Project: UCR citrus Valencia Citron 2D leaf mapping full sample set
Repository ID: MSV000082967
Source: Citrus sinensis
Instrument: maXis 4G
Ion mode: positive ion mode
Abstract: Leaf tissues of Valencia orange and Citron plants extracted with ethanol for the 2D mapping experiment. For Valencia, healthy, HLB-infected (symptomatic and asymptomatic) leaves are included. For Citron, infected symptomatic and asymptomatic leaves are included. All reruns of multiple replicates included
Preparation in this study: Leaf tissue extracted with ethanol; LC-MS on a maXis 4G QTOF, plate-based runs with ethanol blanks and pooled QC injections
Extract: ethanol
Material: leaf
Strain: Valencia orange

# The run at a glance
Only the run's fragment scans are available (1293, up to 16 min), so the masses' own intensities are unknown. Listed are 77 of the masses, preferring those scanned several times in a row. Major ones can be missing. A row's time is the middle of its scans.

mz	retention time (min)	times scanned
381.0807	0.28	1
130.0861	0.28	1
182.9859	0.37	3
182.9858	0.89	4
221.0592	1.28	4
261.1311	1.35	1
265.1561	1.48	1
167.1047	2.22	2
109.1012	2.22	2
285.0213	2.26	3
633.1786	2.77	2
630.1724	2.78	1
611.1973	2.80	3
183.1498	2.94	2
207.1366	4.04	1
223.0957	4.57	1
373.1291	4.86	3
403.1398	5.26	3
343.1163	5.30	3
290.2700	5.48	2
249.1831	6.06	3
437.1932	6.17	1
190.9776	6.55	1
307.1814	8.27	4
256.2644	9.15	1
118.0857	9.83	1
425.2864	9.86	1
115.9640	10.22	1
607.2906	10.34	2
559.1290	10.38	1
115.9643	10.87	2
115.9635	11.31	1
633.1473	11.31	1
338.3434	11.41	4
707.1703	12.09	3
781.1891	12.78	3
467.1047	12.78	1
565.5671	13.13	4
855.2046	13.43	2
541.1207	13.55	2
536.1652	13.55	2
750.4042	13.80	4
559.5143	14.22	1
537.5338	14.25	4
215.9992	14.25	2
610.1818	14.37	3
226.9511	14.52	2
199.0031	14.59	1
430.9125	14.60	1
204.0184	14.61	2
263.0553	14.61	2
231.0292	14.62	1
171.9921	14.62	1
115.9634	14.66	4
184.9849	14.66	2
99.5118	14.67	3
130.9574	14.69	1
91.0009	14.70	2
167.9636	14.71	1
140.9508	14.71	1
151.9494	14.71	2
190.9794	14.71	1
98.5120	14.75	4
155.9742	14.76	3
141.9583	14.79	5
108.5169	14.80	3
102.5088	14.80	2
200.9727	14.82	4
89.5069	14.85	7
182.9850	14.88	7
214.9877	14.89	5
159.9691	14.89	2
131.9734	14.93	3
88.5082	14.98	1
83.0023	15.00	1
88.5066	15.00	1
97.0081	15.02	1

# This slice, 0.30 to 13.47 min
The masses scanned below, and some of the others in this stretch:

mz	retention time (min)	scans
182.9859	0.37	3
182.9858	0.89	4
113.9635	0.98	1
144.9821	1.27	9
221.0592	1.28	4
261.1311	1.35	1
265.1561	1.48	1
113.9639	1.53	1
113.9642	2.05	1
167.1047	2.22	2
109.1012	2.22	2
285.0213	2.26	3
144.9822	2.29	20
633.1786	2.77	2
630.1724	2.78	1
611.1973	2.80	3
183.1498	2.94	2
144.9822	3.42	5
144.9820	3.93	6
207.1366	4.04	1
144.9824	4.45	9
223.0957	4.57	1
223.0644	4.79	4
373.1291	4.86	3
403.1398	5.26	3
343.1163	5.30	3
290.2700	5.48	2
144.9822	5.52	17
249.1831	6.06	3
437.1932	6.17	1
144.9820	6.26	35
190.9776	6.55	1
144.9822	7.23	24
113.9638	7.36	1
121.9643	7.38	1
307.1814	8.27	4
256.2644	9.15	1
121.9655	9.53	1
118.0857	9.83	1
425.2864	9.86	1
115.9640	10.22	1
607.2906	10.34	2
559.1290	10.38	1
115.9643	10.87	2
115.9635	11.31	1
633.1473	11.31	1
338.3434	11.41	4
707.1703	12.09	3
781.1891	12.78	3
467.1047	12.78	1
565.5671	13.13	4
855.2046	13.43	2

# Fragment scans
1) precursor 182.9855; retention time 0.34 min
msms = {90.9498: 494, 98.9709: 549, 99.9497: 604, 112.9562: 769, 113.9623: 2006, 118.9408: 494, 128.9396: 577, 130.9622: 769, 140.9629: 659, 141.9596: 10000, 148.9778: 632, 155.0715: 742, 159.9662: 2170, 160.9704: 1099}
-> Likely inorganic or metal-containing ion.

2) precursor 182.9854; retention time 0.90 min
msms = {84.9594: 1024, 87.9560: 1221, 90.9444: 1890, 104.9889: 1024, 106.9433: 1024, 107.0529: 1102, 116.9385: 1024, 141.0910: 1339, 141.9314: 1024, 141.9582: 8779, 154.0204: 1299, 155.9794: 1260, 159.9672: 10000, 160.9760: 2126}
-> Likely inorganic or metal-containing ion. This scan alone may not settle the call.

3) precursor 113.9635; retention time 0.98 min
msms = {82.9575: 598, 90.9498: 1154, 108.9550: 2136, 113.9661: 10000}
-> Likely inorganic or metal-containing ion. This scan alone may not settle the call.

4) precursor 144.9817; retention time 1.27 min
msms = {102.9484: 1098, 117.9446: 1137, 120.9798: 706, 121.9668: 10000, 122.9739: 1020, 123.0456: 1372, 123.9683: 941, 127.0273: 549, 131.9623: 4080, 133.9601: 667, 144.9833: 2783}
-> Likely inorganic or metal-containing ion.

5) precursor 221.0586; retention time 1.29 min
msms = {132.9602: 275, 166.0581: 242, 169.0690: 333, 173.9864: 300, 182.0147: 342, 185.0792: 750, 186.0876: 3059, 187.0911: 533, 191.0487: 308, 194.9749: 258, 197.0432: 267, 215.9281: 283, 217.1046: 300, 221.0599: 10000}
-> Composition C10H10ClN4+; not identified further. This scan alone may not settle the call.

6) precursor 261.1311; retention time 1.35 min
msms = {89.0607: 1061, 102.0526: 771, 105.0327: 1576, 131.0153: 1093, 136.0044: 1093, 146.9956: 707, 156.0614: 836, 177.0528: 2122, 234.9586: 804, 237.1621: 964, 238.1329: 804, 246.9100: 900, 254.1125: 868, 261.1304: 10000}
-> Composition C10H22NaO6+; not identified further. This ion alone may not settle the call.

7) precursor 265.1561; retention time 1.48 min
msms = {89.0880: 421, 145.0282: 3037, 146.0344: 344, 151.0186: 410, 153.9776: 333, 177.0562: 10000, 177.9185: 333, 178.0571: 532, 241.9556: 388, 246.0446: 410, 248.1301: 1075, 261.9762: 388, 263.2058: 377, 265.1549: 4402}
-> Composition C14H21N2O3+; not identified further. This scan alone may not settle the call.

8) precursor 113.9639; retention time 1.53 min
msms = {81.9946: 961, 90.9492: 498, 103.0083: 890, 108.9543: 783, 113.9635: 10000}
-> Likely inorganic or metal-containing ion. This scan alone may not settle the call.

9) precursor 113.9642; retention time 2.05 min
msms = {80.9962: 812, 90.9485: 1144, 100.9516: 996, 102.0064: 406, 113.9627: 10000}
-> Probably not a sample metabolite as such: iron adduct ion, FeC2H4NO+. This scan alone may not settle the call.

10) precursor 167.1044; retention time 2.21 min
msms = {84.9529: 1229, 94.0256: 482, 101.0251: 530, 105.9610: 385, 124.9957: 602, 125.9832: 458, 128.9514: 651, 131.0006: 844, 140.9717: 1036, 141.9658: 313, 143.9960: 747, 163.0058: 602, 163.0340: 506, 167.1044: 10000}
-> Tentative composition C6H11N6+. This scan alone may not settle the call.

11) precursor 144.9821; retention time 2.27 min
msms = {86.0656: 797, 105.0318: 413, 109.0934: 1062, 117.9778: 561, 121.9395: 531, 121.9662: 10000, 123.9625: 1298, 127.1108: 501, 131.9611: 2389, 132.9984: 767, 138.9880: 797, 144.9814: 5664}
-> Likely inorganic or metal-containing ion.

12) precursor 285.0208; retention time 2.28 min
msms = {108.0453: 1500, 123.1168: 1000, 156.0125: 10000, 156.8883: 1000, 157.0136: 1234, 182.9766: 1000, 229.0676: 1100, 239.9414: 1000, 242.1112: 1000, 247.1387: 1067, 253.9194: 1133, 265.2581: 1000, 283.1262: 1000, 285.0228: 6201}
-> No confident formula. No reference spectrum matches.

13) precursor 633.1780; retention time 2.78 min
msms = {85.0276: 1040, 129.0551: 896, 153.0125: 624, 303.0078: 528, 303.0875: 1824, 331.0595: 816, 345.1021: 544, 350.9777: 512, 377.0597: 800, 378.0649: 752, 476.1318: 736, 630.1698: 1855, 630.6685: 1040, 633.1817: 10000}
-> Tentative composition C28H34NaO15+.
Peak formulas, by exact mass: 633.1817 precursor; 377.0597 C19H14NaO7+; 350.9777 C8H8NaO14+; 345.1021 C11H21O12+; 303.0875 C16H15O6+; 303.0078 C12H8NaO8+; 129.0551 C6H9O3+; 85.0276 C4H5O2+

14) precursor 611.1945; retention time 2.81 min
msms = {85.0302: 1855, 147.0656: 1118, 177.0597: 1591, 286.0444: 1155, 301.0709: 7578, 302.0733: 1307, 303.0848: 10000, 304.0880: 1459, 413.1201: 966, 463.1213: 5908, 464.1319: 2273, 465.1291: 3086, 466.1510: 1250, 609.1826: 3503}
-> Likely Hesperidin, COc1ccc(C2CC(=O)c3c(O)cc(OC4OC(COC5OC(C)C(O)C(O)C5O)C(O)C(O)C4O)cc3O2)cc1O or a close isomer (C28H34O15, [M+H]+). Class: Flavonoids.
Peak formulas, by exact mass: 463.1213 C22H23O11+; 413.1201 C22H21O8+; 303.0848 C16H15O6+; 301.0709 C16H13O6+; 147.0656 C6H11O4+
Candidates for C28H34O15 [M+H]+, with the chance of each: Hesperidin, COc1ccc(C2CC(=O)c3c(O)cc(OC4OC(COC5OC(C)C(O)C(O)C5O)C(O)C(O)C4O)cc3O2)cc1O: 33%; Neohesperidin, COc1ccc(C2CC(=O)c3c(O)cc(OC4OC(CO)C(O)C(O)C4OC4OC(C)C(O)C(O)C4O)cc3O2)cc1O: 4%; Clematin, COc1cc(C2CC(=O)c3c(O)cc(OC4OC(COC5OC(C)C(O)C(O)C5O)C(O)C(O)C4O)cc3O2)ccc1O: 4%; COc1ccc(C=CC(=O)c2c(O)cc(OC3OC(CO)C(O)C(O)C3OC3OC(C)C(O)C(O)C3O)cc2O)cc1O: 4%; other: 55%

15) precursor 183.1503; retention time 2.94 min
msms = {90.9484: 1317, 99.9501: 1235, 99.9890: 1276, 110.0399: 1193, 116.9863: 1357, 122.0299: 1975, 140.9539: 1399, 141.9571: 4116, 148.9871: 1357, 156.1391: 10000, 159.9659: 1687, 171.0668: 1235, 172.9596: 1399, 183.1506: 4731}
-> Composition C10H19N2O+; not identified further. This scan alone may not settle the call. Much of the strong signal is not assigned to this ion.

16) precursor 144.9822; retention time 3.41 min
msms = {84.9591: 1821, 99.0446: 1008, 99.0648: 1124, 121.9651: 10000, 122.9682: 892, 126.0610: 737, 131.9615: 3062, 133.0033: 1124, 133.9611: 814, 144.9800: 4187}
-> Tentative composition C5H2N2NaS+. This scan alone may not settle the call. Much of the strong signal is not assigned to this ion.

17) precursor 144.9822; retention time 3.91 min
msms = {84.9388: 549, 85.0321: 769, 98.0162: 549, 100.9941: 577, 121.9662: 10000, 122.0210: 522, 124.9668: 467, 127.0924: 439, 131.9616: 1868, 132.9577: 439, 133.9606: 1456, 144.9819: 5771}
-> Tentative composition C5H2N2NaS+. This scan alone may not settle the call. Much of the strong signal is not assigned to this ion.

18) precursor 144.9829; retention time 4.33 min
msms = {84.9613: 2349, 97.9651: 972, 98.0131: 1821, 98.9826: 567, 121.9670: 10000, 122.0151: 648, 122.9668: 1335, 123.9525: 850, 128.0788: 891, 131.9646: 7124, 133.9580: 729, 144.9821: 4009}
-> Tentative composition C5H2N2NaS+. This scan alone may not settle the call. Much of the strong signal is not assigned to this ion.

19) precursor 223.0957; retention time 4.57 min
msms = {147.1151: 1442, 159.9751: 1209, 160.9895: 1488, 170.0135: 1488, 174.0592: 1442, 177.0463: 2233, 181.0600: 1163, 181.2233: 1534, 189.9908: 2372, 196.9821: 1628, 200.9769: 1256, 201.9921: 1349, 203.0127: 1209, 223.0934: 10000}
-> Tentative composition C10H16NaO4+. This ion alone may not settle the call. Much of the strong signal is not assigned to this ion.

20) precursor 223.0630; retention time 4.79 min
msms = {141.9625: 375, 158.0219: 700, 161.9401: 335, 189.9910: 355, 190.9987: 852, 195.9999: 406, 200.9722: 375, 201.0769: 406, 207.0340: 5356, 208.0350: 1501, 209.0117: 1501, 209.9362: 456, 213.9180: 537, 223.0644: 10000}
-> Likely siloxane background ion. This scan alone may not settle the call.

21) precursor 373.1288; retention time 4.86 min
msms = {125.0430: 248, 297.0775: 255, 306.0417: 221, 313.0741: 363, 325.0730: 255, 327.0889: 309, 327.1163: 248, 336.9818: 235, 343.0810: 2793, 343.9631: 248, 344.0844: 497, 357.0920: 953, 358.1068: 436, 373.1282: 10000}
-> Likely formula C20H20O7 ([M+H]+, ion C20H21O7+). This scan alone may not settle the call.
Peak formulas, by exact mass: 373.1282 precursor; 343.0810 C18H15O7+ (loss of C2H6); 125.0430 C3H9O5+
Candidates for C20H20O7 [M+H]+, with the chance of each: Sinensetin, COc1ccc(-c2cc(=O)c3c(OC)c(OC)c(OC)cc3o2)cc1OC: 15%; Quercetin Pentamethyl Ether, COc1cc(OC)c2c(=O)c(OC)c(-c3ccc(OC)c(OC)c3)oc2c1: 3%; other: 82%

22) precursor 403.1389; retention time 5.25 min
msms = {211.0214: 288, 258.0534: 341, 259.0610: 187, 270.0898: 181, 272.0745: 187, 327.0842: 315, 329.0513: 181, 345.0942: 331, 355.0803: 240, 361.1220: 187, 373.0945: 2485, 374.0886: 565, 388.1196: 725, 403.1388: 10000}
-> Likely formula C21H22O8 ([M+H]+, ion C21H23O8+).

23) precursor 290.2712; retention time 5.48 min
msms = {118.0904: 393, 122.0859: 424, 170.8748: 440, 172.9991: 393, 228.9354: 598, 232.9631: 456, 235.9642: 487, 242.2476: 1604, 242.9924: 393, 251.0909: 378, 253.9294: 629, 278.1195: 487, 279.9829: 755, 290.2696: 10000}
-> Tentative composition C16H36NO3+. This scan alone may not settle the call.

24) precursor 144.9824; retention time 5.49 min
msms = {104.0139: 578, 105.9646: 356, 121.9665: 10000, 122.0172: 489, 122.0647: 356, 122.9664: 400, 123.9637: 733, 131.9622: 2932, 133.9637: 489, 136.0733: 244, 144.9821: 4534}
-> Likely inorganic or metal-containing ion.

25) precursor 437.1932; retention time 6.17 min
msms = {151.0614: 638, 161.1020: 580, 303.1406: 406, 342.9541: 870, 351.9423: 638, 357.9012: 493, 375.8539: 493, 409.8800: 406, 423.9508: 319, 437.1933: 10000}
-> Composition C24H30NaO6+; not identified further. This ion alone may not settle the call.

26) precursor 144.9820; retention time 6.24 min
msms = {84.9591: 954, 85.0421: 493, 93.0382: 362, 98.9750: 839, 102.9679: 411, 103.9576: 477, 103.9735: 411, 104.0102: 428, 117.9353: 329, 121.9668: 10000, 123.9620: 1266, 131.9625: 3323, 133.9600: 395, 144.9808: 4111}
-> Likely inorganic or metal-containing ion.

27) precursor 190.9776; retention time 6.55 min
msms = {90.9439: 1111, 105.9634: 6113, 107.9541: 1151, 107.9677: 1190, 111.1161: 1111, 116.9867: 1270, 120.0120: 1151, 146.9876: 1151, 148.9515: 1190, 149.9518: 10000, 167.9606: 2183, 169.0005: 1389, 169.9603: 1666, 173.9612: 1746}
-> Likely inorganic or metal-containing ion. This scan alone may not settle the call.

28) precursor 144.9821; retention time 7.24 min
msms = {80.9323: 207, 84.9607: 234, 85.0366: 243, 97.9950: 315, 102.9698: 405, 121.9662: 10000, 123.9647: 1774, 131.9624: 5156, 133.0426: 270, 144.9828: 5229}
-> Likely inorganic or metal-containing ion.

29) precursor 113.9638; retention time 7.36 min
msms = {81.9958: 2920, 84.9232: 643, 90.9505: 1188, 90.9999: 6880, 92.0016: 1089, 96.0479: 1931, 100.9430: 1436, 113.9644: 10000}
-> Likely inorganic or metal-containing ion. This scan alone may not settle the call.

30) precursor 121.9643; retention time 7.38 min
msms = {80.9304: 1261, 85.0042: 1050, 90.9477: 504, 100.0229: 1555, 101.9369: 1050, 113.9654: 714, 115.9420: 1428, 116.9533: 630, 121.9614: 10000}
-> Likely inorganic or metal-containing ion. This scan alone may not settle the call.

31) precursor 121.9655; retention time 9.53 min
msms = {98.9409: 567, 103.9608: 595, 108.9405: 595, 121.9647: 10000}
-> Likely inorganic or metal-containing ion. This scan alone may not settle the call.

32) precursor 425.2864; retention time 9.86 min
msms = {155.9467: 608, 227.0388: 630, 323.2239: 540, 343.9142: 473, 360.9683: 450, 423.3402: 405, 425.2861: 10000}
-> Tentative composition C22H42NaO6+. This ion alone may not settle the call.

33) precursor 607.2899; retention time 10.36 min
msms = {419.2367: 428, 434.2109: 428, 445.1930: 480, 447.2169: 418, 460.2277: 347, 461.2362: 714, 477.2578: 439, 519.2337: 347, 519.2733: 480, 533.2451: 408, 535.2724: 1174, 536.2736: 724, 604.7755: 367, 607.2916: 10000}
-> Tentative composition C36H39N4O5+. This scan alone may not settle the call.
Peak formulas, by exact mass: 607.2916 precursor; 536.2736 C35H38NO4+ (loss of CHN3O); 535.2724 C33H35N4O3+ (loss of C3H4O2); 533.2451 C34H33N2O4+ (loss of C2H6N2O); 519.2733 C33H35N4O2+ (loss of C3H4O3); 519.2337 C32H31N4O3+ (loss of C4H8O2); 461.2362 C30H29N4O+; 460.2277 C32H30NO2+; 434.2109 C30H28NO2+; 419.2367 C31H31O+
Candidates for C36H38N4O5 [M+H]+, with the chance of each: C=CC1=C(C)C2=NC1=CC1=NC(=CC3=NC(=Cc4[nH]c(c(=C(C)O)c4C)=C2)C(C)=C3CCC(=O)OC)C(CCC(=O)OC)=C1C: 15%; C=CC1=C(C)C2=NC1=Cc1[nH]c(c(=C(C)O)c1C)=CC1=NC(=CC3=NC(=C2)C(C)=C3CCC(=O)OC)C(CCC(=O)OC)=C1C: 13%; C=Cc1c(C)c2cc3[nH]c(c(C)c3C=C)c(=O)c3nc(cc4[nH]c(cc1[nH]2)c(C)c4CCC(=O)OC)C(CCC(=O)OC)=C3C: 8%; C=Cc1c(C)c2cc3nc(cc4[nH]c(cc5nc(cc1[nH]2)C1(C)OC51C=C)c(C)c4CCC(=O)OC)C(CCC(=O)OC)=C3C: 7%; C=CC1=C(C)C2=NC1=CC1=C(O)C(C)(C=C)C(=CC3=NC(=CC4=NC(=C2)C(C)=C4CCC(=O)OC)C(CCC(=O)OC)=C3C)N1: 4%; other: 53%

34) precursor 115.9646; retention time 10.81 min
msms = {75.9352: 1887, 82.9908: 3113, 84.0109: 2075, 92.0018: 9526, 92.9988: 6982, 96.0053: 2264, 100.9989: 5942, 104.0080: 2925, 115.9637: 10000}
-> Likely inorganic or metal-containing ion. This scan alone may not settle the call.

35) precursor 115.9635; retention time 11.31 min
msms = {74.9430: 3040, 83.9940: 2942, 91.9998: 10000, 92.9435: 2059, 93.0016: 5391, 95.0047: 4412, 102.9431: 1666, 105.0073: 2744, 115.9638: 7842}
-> Likely inorganic or metal-containing ion. This scan alone may not settle the call.

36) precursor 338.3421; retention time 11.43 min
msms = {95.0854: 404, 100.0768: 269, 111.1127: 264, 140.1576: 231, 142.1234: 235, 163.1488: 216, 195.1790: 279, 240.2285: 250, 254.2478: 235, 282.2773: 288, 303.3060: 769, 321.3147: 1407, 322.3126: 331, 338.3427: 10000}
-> Likely formula C22H43NO ([M+H]+, ion C22H44NO+).
Peak formulas, by exact mass: 338.3427 precursor; 321.3147 C22H41O+ (loss of NH3); 303.3060 C22H39+ (loss of H2O + NH3); 282.2773 C18H36NO+ (loss of C4H8); 254.2478 C16H32NO+ (loss of C6H12); 163.1488 C12H19+; 142.1234 C8H16NO+; 95.0854 C7H11+

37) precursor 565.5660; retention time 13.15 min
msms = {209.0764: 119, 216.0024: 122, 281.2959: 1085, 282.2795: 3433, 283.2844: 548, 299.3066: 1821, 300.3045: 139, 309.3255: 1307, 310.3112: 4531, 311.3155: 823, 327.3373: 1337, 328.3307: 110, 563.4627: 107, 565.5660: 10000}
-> Likely N-[2-(hexadecanoylamino)ethyl]octadecanamide, CCCCCCCCCCCCCCCCCC(=O)NCCNC(=O)CCCCCCCCCCCCCCC or a close isomer (C36H72N2O2, [M+H]+).
Peak formulas, by exact mass: 565.5660 precursor; 327.3373 C20H43N2O+; 310.3112 C20H40NO+; 309.3255 C20H41N2+; 299.3066 C18H39N2O+; 282.2795 C18H36NO+; 281.2959 C18H37N2+

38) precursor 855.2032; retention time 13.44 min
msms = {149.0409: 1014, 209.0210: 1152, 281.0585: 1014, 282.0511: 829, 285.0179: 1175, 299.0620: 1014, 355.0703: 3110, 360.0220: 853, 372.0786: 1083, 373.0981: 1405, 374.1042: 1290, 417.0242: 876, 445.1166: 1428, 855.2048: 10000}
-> Tentative composition C42H40NaO18+. This scan alone may not settle the call.
Peak formulas, by exact mass: 855.2048 precursor; 299.0620 C9H15O11+

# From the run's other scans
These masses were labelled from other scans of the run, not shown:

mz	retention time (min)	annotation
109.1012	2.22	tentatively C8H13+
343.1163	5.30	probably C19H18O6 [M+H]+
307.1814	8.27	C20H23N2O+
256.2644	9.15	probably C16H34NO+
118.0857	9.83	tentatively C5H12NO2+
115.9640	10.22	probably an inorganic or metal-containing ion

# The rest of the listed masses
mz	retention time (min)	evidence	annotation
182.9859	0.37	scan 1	probably an inorganic or metal-containing ion
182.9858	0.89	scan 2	probably an inorganic or metal-containing ion
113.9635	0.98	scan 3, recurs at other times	probably an inorganic or metal-containing ion (perhaps background, or a peak's tail)
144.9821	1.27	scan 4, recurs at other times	probably an inorganic or metal-containing ion (perhaps background, or a peak's tail)
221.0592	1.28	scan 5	probably C10H10ClN4+
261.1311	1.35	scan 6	probably C10H22NaO6+
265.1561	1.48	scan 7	probably C14H21N2O3+
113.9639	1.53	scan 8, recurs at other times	probably an inorganic or metal-containing ion (perhaps background, or a peak's tail)
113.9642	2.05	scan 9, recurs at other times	probably an iron adduct ion (perhaps background, or a peak's tail)
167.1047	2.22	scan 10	tentatively C6H11N6+
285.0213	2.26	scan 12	not assigned
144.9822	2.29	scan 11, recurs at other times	probably an inorganic or metal-containing ion (perhaps background, or a peak's tail)
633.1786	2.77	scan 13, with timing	probably [M+Na]+ of the molecule that gives 611.1973 (likely Hesperidin or an isomer)
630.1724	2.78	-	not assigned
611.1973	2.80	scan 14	likely Hesperidin or an isomer, C28H34O15 [M+H]+
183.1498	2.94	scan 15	probably C10H19N2O+ (the spectrum may be mixed)
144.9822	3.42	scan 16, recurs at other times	tentatively C5H2N2NaS+ (the spectrum may be mixed) (perhaps background, or a peak's tail)
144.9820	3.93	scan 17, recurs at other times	tentatively C5H2N2NaS+ (the spectrum may be mixed) (perhaps background, or a peak's tail)
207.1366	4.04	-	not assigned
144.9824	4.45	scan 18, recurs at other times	tentatively C5H2N2NaS+ (the spectrum may be mixed) (perhaps background, or a peak's tail)
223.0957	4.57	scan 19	tentatively C10H16NaO4+ (the spectrum may be mixed)
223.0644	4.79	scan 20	probably a siloxane background ion
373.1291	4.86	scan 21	probably C20H20O7 [M+H]+
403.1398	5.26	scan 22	probably C21H22O8 [M+H]+
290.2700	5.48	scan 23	tentatively C16H36NO3+
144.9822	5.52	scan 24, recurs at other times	probably an inorganic or metal-containing ion (perhaps background, or a peak's tail)
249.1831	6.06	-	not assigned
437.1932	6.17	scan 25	probably C24H30NaO6+
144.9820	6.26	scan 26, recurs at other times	probably an inorganic or metal-containing ion (perhaps background, or a peak's tail)
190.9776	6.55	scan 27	probably an inorganic or metal-containing ion
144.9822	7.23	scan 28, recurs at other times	probably an inorganic or metal-containing ion (perhaps background, or a peak's tail)
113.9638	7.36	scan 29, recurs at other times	probably an inorganic or metal-containing ion (perhaps background, or a peak's tail)
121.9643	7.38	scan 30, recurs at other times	probably an inorganic or metal-containing ion (perhaps background, or a peak's tail)
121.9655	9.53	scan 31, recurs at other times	probably an inorganic or metal-containing ion (perhaps background, or a peak's tail)
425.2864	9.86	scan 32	tentatively C22H42NaO6+
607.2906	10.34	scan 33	tentatively C36H39N4O5+
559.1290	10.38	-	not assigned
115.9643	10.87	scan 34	probably an inorganic or metal-containing ion
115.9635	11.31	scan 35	probably an inorganic or metal-containing ion
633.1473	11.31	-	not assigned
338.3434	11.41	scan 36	probably C22H43NO [M+H]+
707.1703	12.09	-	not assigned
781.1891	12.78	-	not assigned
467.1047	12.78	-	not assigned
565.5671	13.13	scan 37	likely N-[2-(hexadecanoylamino)ethyl]octadecanamide or an isomer, C36H72N2O2 [M+H]+, usually a lab contaminant
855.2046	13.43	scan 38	tentatively C42H40NaO18+

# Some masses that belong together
- At 2.80 min, 2 masses probably come from one molecule, likely Hesperidin or an isomer (C28H34O15): 611.1973 [M+H]+ and 633.1786 [M+Na]+.